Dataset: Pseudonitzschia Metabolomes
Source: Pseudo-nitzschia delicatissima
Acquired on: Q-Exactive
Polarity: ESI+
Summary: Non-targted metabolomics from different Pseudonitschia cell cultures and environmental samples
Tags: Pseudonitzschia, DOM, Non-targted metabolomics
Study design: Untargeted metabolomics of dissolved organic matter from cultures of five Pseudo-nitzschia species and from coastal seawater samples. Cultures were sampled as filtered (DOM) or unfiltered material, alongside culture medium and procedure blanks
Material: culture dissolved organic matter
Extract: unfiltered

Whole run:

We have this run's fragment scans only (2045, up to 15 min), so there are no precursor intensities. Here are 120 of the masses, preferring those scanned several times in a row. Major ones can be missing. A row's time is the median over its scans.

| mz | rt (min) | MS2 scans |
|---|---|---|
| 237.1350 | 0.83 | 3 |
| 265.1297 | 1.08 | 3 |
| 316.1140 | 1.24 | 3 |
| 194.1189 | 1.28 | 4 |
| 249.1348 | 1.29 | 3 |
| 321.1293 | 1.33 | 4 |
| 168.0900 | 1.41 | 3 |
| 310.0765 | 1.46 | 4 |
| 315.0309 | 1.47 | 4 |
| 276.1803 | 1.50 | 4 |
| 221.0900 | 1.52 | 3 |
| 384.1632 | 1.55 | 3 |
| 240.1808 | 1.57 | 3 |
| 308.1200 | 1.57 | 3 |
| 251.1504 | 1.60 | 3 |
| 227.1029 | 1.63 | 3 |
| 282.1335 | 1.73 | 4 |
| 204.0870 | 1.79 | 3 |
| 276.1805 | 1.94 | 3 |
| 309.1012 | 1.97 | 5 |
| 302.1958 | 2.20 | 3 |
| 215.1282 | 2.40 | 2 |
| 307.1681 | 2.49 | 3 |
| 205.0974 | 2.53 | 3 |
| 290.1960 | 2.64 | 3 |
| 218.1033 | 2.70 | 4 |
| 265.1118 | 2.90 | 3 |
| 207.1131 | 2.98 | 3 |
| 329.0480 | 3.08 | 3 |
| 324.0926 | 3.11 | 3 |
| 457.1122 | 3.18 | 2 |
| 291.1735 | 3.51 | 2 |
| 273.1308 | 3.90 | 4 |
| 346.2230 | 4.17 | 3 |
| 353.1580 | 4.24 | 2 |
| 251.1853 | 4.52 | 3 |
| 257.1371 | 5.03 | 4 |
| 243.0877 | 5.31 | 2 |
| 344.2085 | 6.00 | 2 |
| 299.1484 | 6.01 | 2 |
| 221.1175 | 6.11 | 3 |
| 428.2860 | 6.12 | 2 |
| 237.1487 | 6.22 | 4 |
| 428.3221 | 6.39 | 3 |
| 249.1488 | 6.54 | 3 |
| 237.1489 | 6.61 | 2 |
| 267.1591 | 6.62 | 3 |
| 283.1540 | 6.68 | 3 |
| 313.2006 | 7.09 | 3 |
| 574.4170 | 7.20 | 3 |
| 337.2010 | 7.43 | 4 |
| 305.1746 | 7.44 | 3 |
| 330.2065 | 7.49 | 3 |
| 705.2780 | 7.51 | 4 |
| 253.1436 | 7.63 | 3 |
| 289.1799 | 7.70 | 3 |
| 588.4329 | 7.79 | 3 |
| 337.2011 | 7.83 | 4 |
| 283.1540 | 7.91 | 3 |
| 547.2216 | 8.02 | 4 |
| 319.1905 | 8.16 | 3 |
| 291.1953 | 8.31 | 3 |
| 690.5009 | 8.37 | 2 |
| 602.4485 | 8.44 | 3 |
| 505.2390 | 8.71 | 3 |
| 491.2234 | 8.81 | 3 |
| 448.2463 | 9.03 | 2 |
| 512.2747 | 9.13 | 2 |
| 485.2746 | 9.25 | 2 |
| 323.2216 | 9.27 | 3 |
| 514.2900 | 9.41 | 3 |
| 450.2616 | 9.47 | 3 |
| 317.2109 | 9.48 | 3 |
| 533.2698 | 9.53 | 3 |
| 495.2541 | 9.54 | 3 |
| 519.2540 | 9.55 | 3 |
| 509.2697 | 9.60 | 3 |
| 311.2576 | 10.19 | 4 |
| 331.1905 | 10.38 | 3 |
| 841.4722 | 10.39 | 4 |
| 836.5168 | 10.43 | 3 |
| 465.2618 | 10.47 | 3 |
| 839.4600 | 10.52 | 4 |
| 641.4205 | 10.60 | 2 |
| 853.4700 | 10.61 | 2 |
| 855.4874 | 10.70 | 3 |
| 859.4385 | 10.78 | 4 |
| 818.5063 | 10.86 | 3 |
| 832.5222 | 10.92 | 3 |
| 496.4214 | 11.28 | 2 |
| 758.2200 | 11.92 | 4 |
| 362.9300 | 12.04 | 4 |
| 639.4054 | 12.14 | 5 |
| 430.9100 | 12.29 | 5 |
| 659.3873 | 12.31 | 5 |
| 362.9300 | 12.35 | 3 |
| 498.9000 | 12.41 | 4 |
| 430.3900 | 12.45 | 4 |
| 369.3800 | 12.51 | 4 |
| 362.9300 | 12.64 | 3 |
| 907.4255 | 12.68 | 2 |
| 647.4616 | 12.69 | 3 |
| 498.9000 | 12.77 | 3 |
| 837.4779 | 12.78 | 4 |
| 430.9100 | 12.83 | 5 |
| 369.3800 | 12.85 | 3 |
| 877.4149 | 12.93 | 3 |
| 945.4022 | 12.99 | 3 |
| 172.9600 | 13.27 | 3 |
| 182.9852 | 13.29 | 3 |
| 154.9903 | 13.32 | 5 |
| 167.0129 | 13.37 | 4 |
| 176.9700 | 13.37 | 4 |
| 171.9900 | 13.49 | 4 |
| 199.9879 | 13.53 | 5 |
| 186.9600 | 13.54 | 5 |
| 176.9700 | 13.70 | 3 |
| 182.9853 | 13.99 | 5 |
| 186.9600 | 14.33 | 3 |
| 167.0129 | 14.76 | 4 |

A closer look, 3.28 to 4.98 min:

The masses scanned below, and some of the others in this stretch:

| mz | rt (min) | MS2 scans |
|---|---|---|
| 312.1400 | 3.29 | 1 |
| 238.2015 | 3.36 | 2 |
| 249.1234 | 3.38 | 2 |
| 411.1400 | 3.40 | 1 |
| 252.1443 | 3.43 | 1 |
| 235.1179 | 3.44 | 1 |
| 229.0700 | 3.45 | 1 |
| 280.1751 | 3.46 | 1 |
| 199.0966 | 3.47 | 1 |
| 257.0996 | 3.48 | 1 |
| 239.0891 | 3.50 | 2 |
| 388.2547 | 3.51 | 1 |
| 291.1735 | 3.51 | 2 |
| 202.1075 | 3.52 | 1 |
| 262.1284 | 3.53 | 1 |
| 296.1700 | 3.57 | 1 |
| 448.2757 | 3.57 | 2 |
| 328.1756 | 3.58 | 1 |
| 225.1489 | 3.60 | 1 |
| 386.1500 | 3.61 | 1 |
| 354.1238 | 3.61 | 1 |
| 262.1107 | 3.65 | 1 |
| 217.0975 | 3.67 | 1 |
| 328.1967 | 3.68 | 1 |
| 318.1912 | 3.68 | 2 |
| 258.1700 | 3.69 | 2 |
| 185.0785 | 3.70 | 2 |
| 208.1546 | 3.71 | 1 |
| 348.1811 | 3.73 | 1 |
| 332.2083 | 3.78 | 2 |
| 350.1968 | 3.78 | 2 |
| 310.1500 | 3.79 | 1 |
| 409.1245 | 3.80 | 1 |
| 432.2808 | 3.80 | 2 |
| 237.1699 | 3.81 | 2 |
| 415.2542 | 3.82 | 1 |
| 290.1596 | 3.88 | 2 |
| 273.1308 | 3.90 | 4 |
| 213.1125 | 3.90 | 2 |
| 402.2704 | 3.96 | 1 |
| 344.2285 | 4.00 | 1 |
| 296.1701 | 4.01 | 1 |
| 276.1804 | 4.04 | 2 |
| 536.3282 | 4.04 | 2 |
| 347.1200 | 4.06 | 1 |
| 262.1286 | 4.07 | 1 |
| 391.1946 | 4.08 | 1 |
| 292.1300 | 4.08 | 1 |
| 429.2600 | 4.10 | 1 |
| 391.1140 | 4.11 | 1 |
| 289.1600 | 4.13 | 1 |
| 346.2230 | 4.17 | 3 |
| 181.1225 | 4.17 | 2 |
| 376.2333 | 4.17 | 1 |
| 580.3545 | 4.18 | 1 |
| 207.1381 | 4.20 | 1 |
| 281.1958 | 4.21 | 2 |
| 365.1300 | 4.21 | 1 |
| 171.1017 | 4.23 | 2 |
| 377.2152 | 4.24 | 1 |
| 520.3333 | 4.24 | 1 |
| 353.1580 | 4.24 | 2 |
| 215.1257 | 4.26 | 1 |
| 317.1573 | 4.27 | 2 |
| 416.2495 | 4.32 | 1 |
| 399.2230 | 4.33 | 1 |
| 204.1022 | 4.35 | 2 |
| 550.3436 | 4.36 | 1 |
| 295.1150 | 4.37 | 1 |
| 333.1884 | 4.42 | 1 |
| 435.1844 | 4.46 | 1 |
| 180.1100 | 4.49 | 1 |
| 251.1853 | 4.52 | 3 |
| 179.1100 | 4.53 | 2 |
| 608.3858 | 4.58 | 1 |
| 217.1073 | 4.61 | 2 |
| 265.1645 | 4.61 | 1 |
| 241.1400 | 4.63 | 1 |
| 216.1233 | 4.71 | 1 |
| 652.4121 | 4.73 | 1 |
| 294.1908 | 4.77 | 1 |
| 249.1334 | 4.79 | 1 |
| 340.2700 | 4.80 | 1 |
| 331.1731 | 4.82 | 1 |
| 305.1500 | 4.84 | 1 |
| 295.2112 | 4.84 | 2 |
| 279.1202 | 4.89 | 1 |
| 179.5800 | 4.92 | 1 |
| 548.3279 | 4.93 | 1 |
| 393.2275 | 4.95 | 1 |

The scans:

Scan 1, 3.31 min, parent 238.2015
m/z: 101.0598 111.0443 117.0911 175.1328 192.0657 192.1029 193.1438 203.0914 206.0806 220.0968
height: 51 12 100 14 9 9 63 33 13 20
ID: C11H28NO4+; most likely C11H24O4 as [M+NH4]+. No structure assigned.
Peak assignments: 193.1438 = C9H21O4+ loss of C2H7N; 175.1328 = C9H19O3+; 117.0911 = C6H13O2+; 101.0598 = C5H9O2+

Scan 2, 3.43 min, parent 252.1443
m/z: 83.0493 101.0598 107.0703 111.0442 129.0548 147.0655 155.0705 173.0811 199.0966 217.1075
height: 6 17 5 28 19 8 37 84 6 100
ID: Tentatively 6-[2-(2-hydroxyethoxy)ethoxy]-6-oxohexanoic acid, O=C(O)CCCCC(=O)OCCOCCO (C10H18O6, [M+NH4]+).
Peak assignments: 217.1075 = C10H17O5+ loss of H2O + NH3; 199.0966 = C10H15O4+ loss of 2 H2O + NH3; 173.0811 = C8H13O4+; 155.0705 = C8H11O3+; 147.0655 = C6H11O4+; 129.0548 = C6H9O3+; 111.0442 = C6H7O2+; 107.0703 = C4H11O3+; 101.0598 = C5H9O2+; 83.0493 = C5H7O+
Possible structures for C10H18O6 [M+NH4]+ (probability): 6-[2-(2-hydroxyethoxy)ethoxy]-6-oxohexanoic acid, O=C(O)CCCCC(=O)OCCOCCO, p=64%; bis(2-hydroxyethyl) hexanedioate, O=C(CCCCC(=O)OCCO)OCCO, p=15%; other, p=21%

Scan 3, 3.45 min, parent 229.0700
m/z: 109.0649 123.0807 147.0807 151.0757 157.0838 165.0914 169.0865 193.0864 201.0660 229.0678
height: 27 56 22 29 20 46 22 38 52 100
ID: Low-mass fragments fit 169.0865 C9H13O3+, 151.0757 C9H11O2+, 123.0807 C8H11O+, 109.0649 C7H9O+. No confident formula. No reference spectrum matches.

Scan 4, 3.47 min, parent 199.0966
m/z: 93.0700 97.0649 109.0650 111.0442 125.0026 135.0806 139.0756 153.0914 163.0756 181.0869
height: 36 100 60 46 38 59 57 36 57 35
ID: C10H15O4+; most likely C10H14O4 as [M+H]+. No structure assigned.
Peak assignments: 181.0869 = C10H13O3+ loss of H2O; 163.0756 = C10H11O2+ loss of 2 H2O; 153.0914 = C9H13O2+ loss of CH2O2; 139.0756 = C8H11O2+ loss of C2H4O2; 135.0806 = C9H11O+ loss of CH2O2 + H2O; 111.0442 = C6H7O2+ loss of C4H8O2; 109.0650 = C7H9O+ loss of C3H6O3; 97.0649 = C6H9O+; 93.0700 = C7H9+

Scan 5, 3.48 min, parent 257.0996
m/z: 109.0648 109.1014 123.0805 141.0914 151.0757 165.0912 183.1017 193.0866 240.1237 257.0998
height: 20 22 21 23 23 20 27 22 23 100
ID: Appears at about the same time as scan 2, and together they fit one molecule, C10H18O6, as [M+NH4]+ there and [M+Na]+ here. The ion is then C10H18NaO6+.
Peak assignments: 257.0998 = C10H18NaO6+ (precursor); 183.1017 = C10H15O3+; 165.0912 = C10H13O2+; 151.0757 = C9H11O2+; 141.0914 = C8H13O2+; 123.0805 = C8H11O+; 109.1014 = C8H13+; 109.0648 = C7H9O+

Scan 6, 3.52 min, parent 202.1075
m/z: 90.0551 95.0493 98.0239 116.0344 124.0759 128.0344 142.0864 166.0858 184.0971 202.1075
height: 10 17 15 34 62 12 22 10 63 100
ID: Composition C9H16NO4+; not identified further.
Peak assignments: 202.1075 = C9H16NO4+ (precursor); 184.0971 = C9H14NO3+ loss of H2O; 166.0858 = C9H12NO2+ loss of 2 H2O; 142.0864 = C7H12NO2+ loss of C2H4O2; 128.0344 = C5H6NO3+ loss of C4H10O; 124.0759 = C7H10NO+ loss of C2H6O3; 116.0344 = C4H6NO3+ loss of C5H10O; 98.0239 = C4H4NO2+; 95.0493 = C6H7O+; 90.0551 = C3H8NO2+

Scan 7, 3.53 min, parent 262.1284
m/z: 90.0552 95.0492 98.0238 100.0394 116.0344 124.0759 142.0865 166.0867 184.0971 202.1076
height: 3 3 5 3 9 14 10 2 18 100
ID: C11H20NO6+; most likely C11H19NO6 as [M+H]+. No structure assigned. Likely class: Carboxylic acids and derivatives.
Peak assignments: 202.1076 = C9H16NO4+ loss of C2H4O2; 184.0971 = C9H14NO3+ loss of C2H6O3; 142.0865 = C7H12NO2+; 124.0759 = C7H10NO+; 116.0344 = C4H6NO3+; 98.0238 = C4H4NO2+
Possible structures for C11H19NO6 [M+H]+ (probability): CC(=O)OCC(C)(C)C(O)C(=O)NCCC(=O)O (in silico), p=12%; CC(=O)OC(=O)CCNC(=O)C(O)C(C)(C)CO, p=5%; other, p=83%

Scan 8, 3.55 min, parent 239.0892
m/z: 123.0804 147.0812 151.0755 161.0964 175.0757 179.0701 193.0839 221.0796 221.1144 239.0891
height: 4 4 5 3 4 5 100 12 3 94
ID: C10H16NaO5+; most likely C10H16O5 as [M+Na]+. No structure assigned.
Peak assignments: 239.0891 = C10H16NaO5+ (precursor); 221.0796 = C10H14NaO4+ loss of H2O; 193.0839 = C9H14NaO3+ loss of CH2O2; 179.0701 = C10H11O3+; 151.0755 = C9H11O2+

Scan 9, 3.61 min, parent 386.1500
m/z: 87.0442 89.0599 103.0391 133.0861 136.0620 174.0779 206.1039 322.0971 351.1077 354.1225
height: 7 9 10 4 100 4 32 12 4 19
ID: Low-mass fragments fit 136.0620 C5H6N5+, 103.0391 C4H7O3+, 89.0599 C4H9O2+, 87.0442 C4H7O2+. Candidate ion formulas, none certain: C15H24N5O5S+, score 0.08. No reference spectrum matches.

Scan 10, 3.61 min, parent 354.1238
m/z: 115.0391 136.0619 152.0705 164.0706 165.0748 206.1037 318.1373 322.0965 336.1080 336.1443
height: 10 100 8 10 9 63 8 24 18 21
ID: Low-mass fragments fit 152.0705 C8H10NO2+, 136.0619 C5H6N5+, 115.0391 C5H7O3+. Candidate ion formulas, none certain: C14H20N5O4S+, score 0.09. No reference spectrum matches.

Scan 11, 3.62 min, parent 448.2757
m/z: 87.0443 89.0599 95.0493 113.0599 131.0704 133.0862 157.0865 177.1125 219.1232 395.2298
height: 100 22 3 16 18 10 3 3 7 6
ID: Ion formula probably C18H42NO11+.
Peak assignments: 219.1232 = C10H19O5+; 133.0862 = C6H13O3+; 131.0704 = C6H11O3+; 113.0599 = C6H9O2+; 89.0599 = C4H9O2+; 87.0443 = C4H7O2+

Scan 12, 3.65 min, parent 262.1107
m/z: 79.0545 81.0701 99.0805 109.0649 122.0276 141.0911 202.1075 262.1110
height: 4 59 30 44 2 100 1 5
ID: Composition C11H20NO4S+; not identified further. Likely class: Carboxylic acids and derivatives.
Peak assignments: 262.1110 = C11H20NO4S+ (precursor); 141.0911 = C8H13O2+; 109.0649 = C7H9O+; 99.0805 = C6H11O+; 81.0701 = C6H9+

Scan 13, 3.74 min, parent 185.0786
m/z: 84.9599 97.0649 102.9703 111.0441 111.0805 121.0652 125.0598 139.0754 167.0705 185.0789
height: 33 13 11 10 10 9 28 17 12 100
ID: Composition C7H14NaO4+; not identified further. This ion alone may not settle the call.

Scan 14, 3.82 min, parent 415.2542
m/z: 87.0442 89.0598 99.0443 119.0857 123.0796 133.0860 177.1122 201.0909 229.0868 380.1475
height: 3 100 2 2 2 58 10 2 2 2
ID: [M+H]+ of C18H38O10: Nonaethylene glycol, OCCOCCOCCOCCOCCOCCOCCOCCOCCO. Likely class: Organooxygen compounds.
Peak assignments: 177.1122 = C8H17O4+ (*CCOCCOCCOCCO); 133.0860 = C6H13O3+ (*CCOCCOCCO); 89.0598 = C4H9O2+ (*CCOCCO)
Possible structures for C18H38O10 [M+H]+ (probability): Nonaethylene glycol, OCCOCCOCCOCCOCCOCCOCCOCCOCCO, p=91%; other, p=9%

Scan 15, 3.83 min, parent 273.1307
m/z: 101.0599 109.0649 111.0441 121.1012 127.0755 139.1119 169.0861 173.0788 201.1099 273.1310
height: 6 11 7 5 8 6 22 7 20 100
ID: Ion formula probably C11H22NaO6+. Likely class: Carboxylic acids and derivatives. This scan alone may not settle the call.
Peak assignments: 273.1310 = C11H22NaO6+ (precursor); 201.1099 = C8H18NaO4+ loss of C3H4O2; 173.0788 = C6H14NaO4+; 169.0861 = C9H13O3+; 139.1119 = C9H15O+; 127.0755 = C7H11O2+; 121.1012 = C9H13+; 111.0441 = C6H7O2+; 109.0649 = C7H9O+; 101.0599 = C5H9O2+

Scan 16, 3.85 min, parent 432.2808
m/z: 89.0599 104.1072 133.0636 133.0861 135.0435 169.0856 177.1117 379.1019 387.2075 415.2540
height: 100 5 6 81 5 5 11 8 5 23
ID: Comes out with scan 14, and the two masses fit one molecule, C18H38O10, as [M+H]+ there and [M+NH4]+ here. Likely Nonaethylene glycol, OCCOCCOCCOCCOCCOCCOCCOCCOCCO (C18H38O10, [M+NH4]+). Likely class: Organooxygen compounds.
Peak assignments: 415.2540 = C18H39O10+ loss of NH3; 177.1117 = C8H17O4+ (*CCOCCOCCOCCO); 169.0856 = C9H13O3+; 135.0435 = C8H7O2+; 133.0861 = C6H13O3+ (*CCOCCOCCO); 89.0599 = C4H9O2+ (*CCOCCO)
Possible structures for C18H38O10 [M+NH4]+ (probability): Nonaethylene glycol, OCCOCCOCCOCCOCCOCCOCCOCCOCCO, p=86%; other, p=14%

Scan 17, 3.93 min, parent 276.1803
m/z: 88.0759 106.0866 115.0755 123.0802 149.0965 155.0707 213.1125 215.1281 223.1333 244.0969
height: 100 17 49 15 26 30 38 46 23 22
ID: Ion formula probably C13H26NO5+. This scan alone may not settle the call.
Peak assignments: 223.1333 = C13H19O3+ loss of 2 H2O + NH3; 215.1281 = C11H19O4+ loss of C2H7NO; 213.1125 = C11H17O4+; 149.0965 = C10H13O+; 123.0802 = C8H11O+; 115.0755 = C6H11O2+

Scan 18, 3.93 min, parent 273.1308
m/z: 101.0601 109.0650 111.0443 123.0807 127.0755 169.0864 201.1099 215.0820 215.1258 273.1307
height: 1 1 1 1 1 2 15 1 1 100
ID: C11H22NaO6+; most likely C11H22O6 as [M+Na]+. No structure assigned. Likely class: Carboxylic acids and derivatives.
Peak assignments: 273.1307 = C11H22NaO6+ (precursor); 215.1258 = C9H20NaO4+ loss of C2H2O2; 201.1099 = C8H18NaO4+ loss of C3H4O2; 169.0864 = C9H13O3+; 127.0755 = C7H11O2+; 123.0807 = C8H11O+; 111.0443 = C6H7O2+; 109.0650 = C7H9O+; 101.0601 = C5H9O2+

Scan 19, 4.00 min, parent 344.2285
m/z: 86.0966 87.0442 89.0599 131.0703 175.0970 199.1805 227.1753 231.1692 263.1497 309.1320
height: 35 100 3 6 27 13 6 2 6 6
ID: Ion formula probably C14H34NO8+. The call may need more than this one scan.
Peak assignments: 263.1497 = C12H23O6+; 175.0970 = C8H15O4+; 131.0703 = C6H11O3+; 87.0442 = C4H7O2+

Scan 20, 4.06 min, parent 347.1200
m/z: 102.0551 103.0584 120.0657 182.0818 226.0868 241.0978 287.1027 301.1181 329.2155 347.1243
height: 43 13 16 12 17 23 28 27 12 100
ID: Likely calcium adduct ion: CaC17H24N2OCl+.

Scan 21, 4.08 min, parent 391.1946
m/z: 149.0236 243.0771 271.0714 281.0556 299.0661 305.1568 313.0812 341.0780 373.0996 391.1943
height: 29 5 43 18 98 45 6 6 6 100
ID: Composition C16H32NaO9+; not identified further. This ion alone may not settle the call.

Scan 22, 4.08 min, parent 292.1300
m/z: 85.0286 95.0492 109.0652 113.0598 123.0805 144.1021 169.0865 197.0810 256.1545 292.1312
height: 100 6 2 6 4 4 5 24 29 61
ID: Ion formula probably C14H18N3O4+. This ion alone may not settle the call.
Peak assignments: 292.1312 = C14H18N3O4+ (precursor); 197.0810 = C10H13O4+ loss of C4H5N3; 169.0865 = C9H13O3+; 123.0805 = C8H11O+; 113.0598 = C6H9O2+; 95.0492 = C6H7O+; 85.0286 = C4H5O2+

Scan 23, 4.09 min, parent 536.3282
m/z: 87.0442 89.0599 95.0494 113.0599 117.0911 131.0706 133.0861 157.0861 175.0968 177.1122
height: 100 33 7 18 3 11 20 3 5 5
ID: C22H50NO13+; most likely C22H46O13 as [M+NH4]+. No structure assigned. Likely class: Organooxygen compounds.
Peak assignments: 177.1122 = C8H17O4+; 175.0968 = C8H15O4+; 133.0861 = C6H13O3+; 131.0706 = C6H11O3+; 113.0599 = C6H9O2+; 95.0494 = C6H7O+; 89.0599 = C4H9O2+; 87.0442 = C4H7O2+

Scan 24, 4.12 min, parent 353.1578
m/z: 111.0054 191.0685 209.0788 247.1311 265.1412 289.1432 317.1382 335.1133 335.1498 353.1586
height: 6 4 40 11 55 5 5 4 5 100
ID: Ion formula probably C16H26NaO7+. This ion alone may not settle the call.
Peak assignments: 353.1586 = C16H26NaO7+ (precursor); 265.1412 = C13H22NaO4+ loss of C3H4O3; 247.1311 = C13H20NaO3+; 209.0788 = C9H14NaO4+; 191.0685 = C9H12NaO3+; 111.0054 = C3H4NaO3+

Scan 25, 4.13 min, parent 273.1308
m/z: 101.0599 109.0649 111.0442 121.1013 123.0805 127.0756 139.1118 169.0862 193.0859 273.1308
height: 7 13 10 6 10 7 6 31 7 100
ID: Ion formula probably C11H22NaO6+. This scan alone may not settle the call.
Peak assignments: 273.1308 = C11H22NaO6+ (precursor); 169.0862 = C9H13O3+; 139.1118 = C9H15O+; 127.0756 = C7H11O2+; 123.0805 = C8H11O+; 121.1013 = C9H13+; 111.0442 = C6H7O2+; 109.0649 = C7H9O+; 101.0599 = C5H9O2+

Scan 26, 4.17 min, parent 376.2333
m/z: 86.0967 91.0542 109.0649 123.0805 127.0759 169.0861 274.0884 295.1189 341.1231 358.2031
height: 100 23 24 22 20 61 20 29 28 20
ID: Ion formula probably C18H34NO7+. This scan alone may not settle the call.
Peak assignments: 169.0861 = C9H13O3+; 127.0759 = C7H11O2+; 123.0805 = C8H11O+; 109.0649 = C7H9O+; 91.0542 = C7H7+

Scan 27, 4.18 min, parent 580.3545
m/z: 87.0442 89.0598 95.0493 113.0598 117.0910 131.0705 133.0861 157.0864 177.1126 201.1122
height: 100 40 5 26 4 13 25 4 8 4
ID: Ion formula probably C24H54NO14+. Likely class: Organooxygen compounds.
Peak assignments: 177.1126 = C8H17O4+; 157.0864 = C8H13O3+; 133.0861 = C6H13O3+; 131.0705 = C6H11O3+; 117.0910 = C6H13O2+; 113.0598 = C6H9O2+; 95.0493 = C6H7O+; 89.0598 = C4H9O2+; 87.0442 = C4H7O2+
Possible structures for C24H50O14 [M+NH4]+ (probability): OCCOCCOCCOCCOCCOCCOCCOCCOCCOCCOCCOCCOO, p=20%; OCCOCCOCCOCCOCCOCCOOCCOCCOCCOCCOCCOCCO, p=4%; other, p=76%

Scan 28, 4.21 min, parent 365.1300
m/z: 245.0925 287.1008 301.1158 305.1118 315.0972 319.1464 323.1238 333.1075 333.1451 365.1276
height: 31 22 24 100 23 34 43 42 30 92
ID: No confident formula. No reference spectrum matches.

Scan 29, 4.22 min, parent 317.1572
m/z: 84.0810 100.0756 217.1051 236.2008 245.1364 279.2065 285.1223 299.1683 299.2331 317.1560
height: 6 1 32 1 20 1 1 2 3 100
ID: Low-mass fragments fit 84.0810 C5H10N+. No confident formula. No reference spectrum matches.

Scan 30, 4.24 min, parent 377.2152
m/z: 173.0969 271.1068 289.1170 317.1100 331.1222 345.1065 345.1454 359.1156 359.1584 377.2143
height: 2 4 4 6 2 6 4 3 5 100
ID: Ion formula probably C16H34NaO8+. This ion alone may not settle the call.

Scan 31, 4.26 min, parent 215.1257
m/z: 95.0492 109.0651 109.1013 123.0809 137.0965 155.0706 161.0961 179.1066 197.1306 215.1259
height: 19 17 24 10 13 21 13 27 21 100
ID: Low-mass fragments fit 155.0706 C8H11O3+. No confident formula. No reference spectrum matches.

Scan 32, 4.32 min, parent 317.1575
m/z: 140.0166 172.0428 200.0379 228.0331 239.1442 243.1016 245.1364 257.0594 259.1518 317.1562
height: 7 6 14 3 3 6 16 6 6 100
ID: Composition C13H26NaO7+; not identified further. This scan alone may not settle the call.

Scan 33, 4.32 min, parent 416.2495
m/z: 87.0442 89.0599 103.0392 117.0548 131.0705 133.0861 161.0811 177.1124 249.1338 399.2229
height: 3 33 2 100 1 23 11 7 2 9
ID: [M+NH4]+ of C17H34O10; a weak lead is COC(=O)COCCOCCOCCOCCOCCOCCOCCO or something close to it. Likely class: Carboxylic acids and derivatives.
Peak assignments: 399.2229 = C17H35O10+ loss of NH3; 177.1124 = C8H17O4+; 161.0811 = C7H13O4+; 133.0861 = C6H13O3+; 117.0548 = C5H9O3+; 89.0599 = C4H9O2+
Possible structures for C17H34O10 [M+NH4]+ (probability): COC(=O)COCCOCCOCCOCCOCCOCCOCCO, p=38%; other, p=62%

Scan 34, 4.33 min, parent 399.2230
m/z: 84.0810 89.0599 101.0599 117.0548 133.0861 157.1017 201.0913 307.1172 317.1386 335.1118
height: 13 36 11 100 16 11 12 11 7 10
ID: Appears at about the same time as scan 33, and together they fit one molecule, C17H34O10, as [M+NH4]+ there and [M+H]+ here. From this scan alone: Low-mass fragments fit 157.1017 C12H13+, 133.0861 C6H13O3+, 117.0548 C5H9O3+, 101.0599 C5H9O2+, 89.0599 C4H9O2+, 84.0810 C5H10N+. No confident formula. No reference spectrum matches.

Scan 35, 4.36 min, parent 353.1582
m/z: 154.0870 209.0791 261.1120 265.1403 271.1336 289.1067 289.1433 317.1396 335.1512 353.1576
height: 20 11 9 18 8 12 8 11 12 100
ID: Precursor loses CH2O2 + H2O to 289.1433. Low-mass fragments fit 154.0870 C8H12NO2+. No confident formula. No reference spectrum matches.

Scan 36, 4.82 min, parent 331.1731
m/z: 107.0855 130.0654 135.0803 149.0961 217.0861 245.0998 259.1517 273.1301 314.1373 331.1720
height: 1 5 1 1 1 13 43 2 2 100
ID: C14H28NaO7+; most likely C14H28O7 as [M+Na]+. No structure assigned.
Peak assignments: 331.1720 = C14H28NaO7+ (precursor); 259.1517 = C11H24NaO5+ loss of C3H4O2; 245.0998 = C9H18NaO6+ loss of C5H10O

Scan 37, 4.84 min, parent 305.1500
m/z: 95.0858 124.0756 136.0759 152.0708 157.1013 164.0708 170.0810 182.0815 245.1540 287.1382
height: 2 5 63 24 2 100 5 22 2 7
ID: Composition C16H21N2O4+; not identified further. Likely class: Pyridines and derivatives.
Peak assignments: 182.0815 = C9H12NO3+; 170.0810 = C8H12NO3+; 164.0708 = C9H10NO2+; 152.0708 = C8H10NO2+; 136.0759 = C8H10NO+; 124.0756 = C7H10NO+

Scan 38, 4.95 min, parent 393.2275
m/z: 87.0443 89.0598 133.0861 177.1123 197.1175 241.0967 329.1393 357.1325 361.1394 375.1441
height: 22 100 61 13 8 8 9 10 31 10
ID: Composition C22H33O6+; not identified further.
Peak assignments: 197.1175 = C11H17O3+; 87.0443 = C4H7O2+

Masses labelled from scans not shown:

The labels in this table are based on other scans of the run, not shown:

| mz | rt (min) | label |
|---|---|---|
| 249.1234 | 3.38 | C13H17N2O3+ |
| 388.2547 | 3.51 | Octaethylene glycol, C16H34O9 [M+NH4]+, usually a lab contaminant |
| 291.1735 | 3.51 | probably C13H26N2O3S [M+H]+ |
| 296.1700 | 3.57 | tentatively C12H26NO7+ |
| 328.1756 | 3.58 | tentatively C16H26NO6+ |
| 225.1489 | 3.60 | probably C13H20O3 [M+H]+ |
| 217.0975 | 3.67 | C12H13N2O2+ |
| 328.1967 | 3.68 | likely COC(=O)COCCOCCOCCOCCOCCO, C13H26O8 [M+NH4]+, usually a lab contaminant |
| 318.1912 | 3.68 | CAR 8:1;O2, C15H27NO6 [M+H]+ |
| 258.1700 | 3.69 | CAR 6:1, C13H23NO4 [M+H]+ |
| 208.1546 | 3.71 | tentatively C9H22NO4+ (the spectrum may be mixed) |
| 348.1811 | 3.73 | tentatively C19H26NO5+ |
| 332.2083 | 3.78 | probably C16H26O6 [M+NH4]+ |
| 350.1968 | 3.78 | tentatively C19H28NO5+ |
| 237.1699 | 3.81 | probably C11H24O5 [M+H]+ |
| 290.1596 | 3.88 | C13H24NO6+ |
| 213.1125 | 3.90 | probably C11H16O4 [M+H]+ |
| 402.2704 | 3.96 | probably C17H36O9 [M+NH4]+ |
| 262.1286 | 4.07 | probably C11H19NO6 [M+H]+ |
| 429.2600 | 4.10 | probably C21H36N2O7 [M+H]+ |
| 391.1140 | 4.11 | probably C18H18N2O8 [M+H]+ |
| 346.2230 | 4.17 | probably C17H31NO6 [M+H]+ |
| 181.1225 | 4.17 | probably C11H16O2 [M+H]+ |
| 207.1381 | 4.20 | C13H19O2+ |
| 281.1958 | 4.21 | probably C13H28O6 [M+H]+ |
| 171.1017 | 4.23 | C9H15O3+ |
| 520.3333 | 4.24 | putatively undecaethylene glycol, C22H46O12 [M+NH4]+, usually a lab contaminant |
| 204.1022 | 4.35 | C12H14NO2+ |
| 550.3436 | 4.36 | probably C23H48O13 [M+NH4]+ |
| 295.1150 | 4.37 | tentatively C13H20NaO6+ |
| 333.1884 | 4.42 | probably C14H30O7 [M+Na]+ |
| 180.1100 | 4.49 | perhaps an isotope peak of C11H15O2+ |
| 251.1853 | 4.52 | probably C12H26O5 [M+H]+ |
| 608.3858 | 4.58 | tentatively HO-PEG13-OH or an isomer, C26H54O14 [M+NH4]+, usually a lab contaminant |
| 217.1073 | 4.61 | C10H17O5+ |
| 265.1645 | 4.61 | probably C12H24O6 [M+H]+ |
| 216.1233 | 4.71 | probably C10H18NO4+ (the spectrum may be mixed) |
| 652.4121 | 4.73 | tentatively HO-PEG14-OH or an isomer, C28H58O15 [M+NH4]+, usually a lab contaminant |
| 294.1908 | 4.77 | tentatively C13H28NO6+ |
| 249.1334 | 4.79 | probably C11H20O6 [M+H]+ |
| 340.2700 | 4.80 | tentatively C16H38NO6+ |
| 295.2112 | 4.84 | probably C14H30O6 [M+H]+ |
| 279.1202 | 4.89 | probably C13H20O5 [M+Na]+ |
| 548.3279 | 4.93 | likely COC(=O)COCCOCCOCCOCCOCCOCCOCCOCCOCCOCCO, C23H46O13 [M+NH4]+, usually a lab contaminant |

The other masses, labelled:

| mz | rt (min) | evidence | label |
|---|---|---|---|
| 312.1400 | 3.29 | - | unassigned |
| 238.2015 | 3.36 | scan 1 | probably C11H24O4 [M+NH4]+ |
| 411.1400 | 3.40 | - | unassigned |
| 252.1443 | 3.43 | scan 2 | tentatively 6-[2-(2-hydroxyethoxy)ethoxy]-6-oxohexanoic acid, C10H18O6 [M+NH4]+, usually a lab contaminant |
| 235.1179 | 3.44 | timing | probably [M+H]+ of the molecule that gives 252.1443 (C10H18O6), usually a lab contaminant |
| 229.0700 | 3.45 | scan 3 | unassigned |
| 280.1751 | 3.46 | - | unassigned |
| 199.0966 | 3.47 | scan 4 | probably C10H14O4 [M+H]+ |
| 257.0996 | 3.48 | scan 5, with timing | probably [M+Na]+ of the molecule that gives 252.1443 (C10H18O6), usually a lab contaminant |
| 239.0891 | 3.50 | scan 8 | probably C10H16O5 [M+Na]+ |
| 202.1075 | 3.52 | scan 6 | C9H16NO4+ |
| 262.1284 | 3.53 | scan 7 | probably C11H19NO6 [M+H]+ |
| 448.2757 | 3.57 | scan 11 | tentatively C18H42NO11+, in a PEG-type series, so probably a contaminant |
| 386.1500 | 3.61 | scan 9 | unassigned |
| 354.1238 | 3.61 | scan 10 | unassigned |
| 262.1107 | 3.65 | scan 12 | C11H20NO4S+ |
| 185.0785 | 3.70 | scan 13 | probably C7H14NaO4+ |
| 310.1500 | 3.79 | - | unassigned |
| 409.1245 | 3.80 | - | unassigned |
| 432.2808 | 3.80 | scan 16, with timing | probably [M+NH4]+ of the molecule that gives 415.2542 (Nonaethylene glycol), usually a lab contaminant |
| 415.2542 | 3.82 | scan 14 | Nonaethylene glycol, C18H38O10 [M+H]+, usually a lab contaminant |
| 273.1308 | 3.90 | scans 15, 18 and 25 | probably C11H22O6 [M+Na]+ |
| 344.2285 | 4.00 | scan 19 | tentatively C14H34NO8+, in a PEG-type series, so probably a contaminant |
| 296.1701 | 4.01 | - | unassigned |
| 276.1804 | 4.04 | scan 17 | tentatively C13H26NO5+ |
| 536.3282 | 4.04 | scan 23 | probably C22H46O13 [M+NH4]+, in a PEG-type series, so probably a contaminant |
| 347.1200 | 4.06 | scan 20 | probably a calcium adduct ion |
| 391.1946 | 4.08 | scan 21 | probably C16H32NaO9+ |
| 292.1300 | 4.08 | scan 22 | tentatively C14H18N3O4+ |
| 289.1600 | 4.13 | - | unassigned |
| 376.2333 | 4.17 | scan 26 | tentatively C18H34NO7+ |
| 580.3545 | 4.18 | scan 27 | tentatively C24H54NO14+, in a PEG-type series, so probably a contaminant |
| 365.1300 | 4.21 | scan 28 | unassigned |
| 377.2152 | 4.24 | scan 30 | tentatively C16H34NaO8+ |
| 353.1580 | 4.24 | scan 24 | tentatively C16H26NaO7+ |
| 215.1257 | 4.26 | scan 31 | unassigned |
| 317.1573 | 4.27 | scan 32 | probably C13H26NaO7+ |
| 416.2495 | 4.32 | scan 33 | tentatively COC(=O)COCCOCCOCCOCCOCCOCCOCCO or an isomer, C17H34O10 [M+NH4]+, usually a lab contaminant |
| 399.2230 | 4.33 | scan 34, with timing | probably [M+H]+ of the molecule that gives 416.2495 (tentatively COC(=O)COCCOCCOCCOCCOCCOCCOCCO or an isomer), usually a lab contaminant |
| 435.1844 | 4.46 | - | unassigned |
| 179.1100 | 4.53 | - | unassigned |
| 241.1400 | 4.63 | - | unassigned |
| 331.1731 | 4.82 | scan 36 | probably C14H28O7 [M+Na]+ |
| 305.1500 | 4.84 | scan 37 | C16H21N2O4+ |
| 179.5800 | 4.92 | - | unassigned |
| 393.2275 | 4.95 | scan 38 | C22H33O6+ |

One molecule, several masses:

- At 3.43 min, 3 masses probably come from one molecule, tentatively 6-[2-(2-hydroxyethoxy)ethoxy]-6-oxohexanoic acid (C10H18O6), usually a lab contaminant: 252.1443 [M+NH4]+, 235.1179 [M+H]+ and 257.0996 [M+Na]+.
- At 3.82 min, 2 masses probably come from one molecule, Nonaethylene glycol (C18H38O10), usually a lab contaminant: 415.2542 [M+H]+ and 432.2808 [M+NH4]+.
- At 4.32 min, 2 masses probably come from one molecule, tentatively COC(=O)COCCOCCOCCOCCOCCOCCOCCO or an isomer (C17H34O10), usually a lab contaminant: 416.2495 [M+NH4]+ and 399.2230 [M+H]+.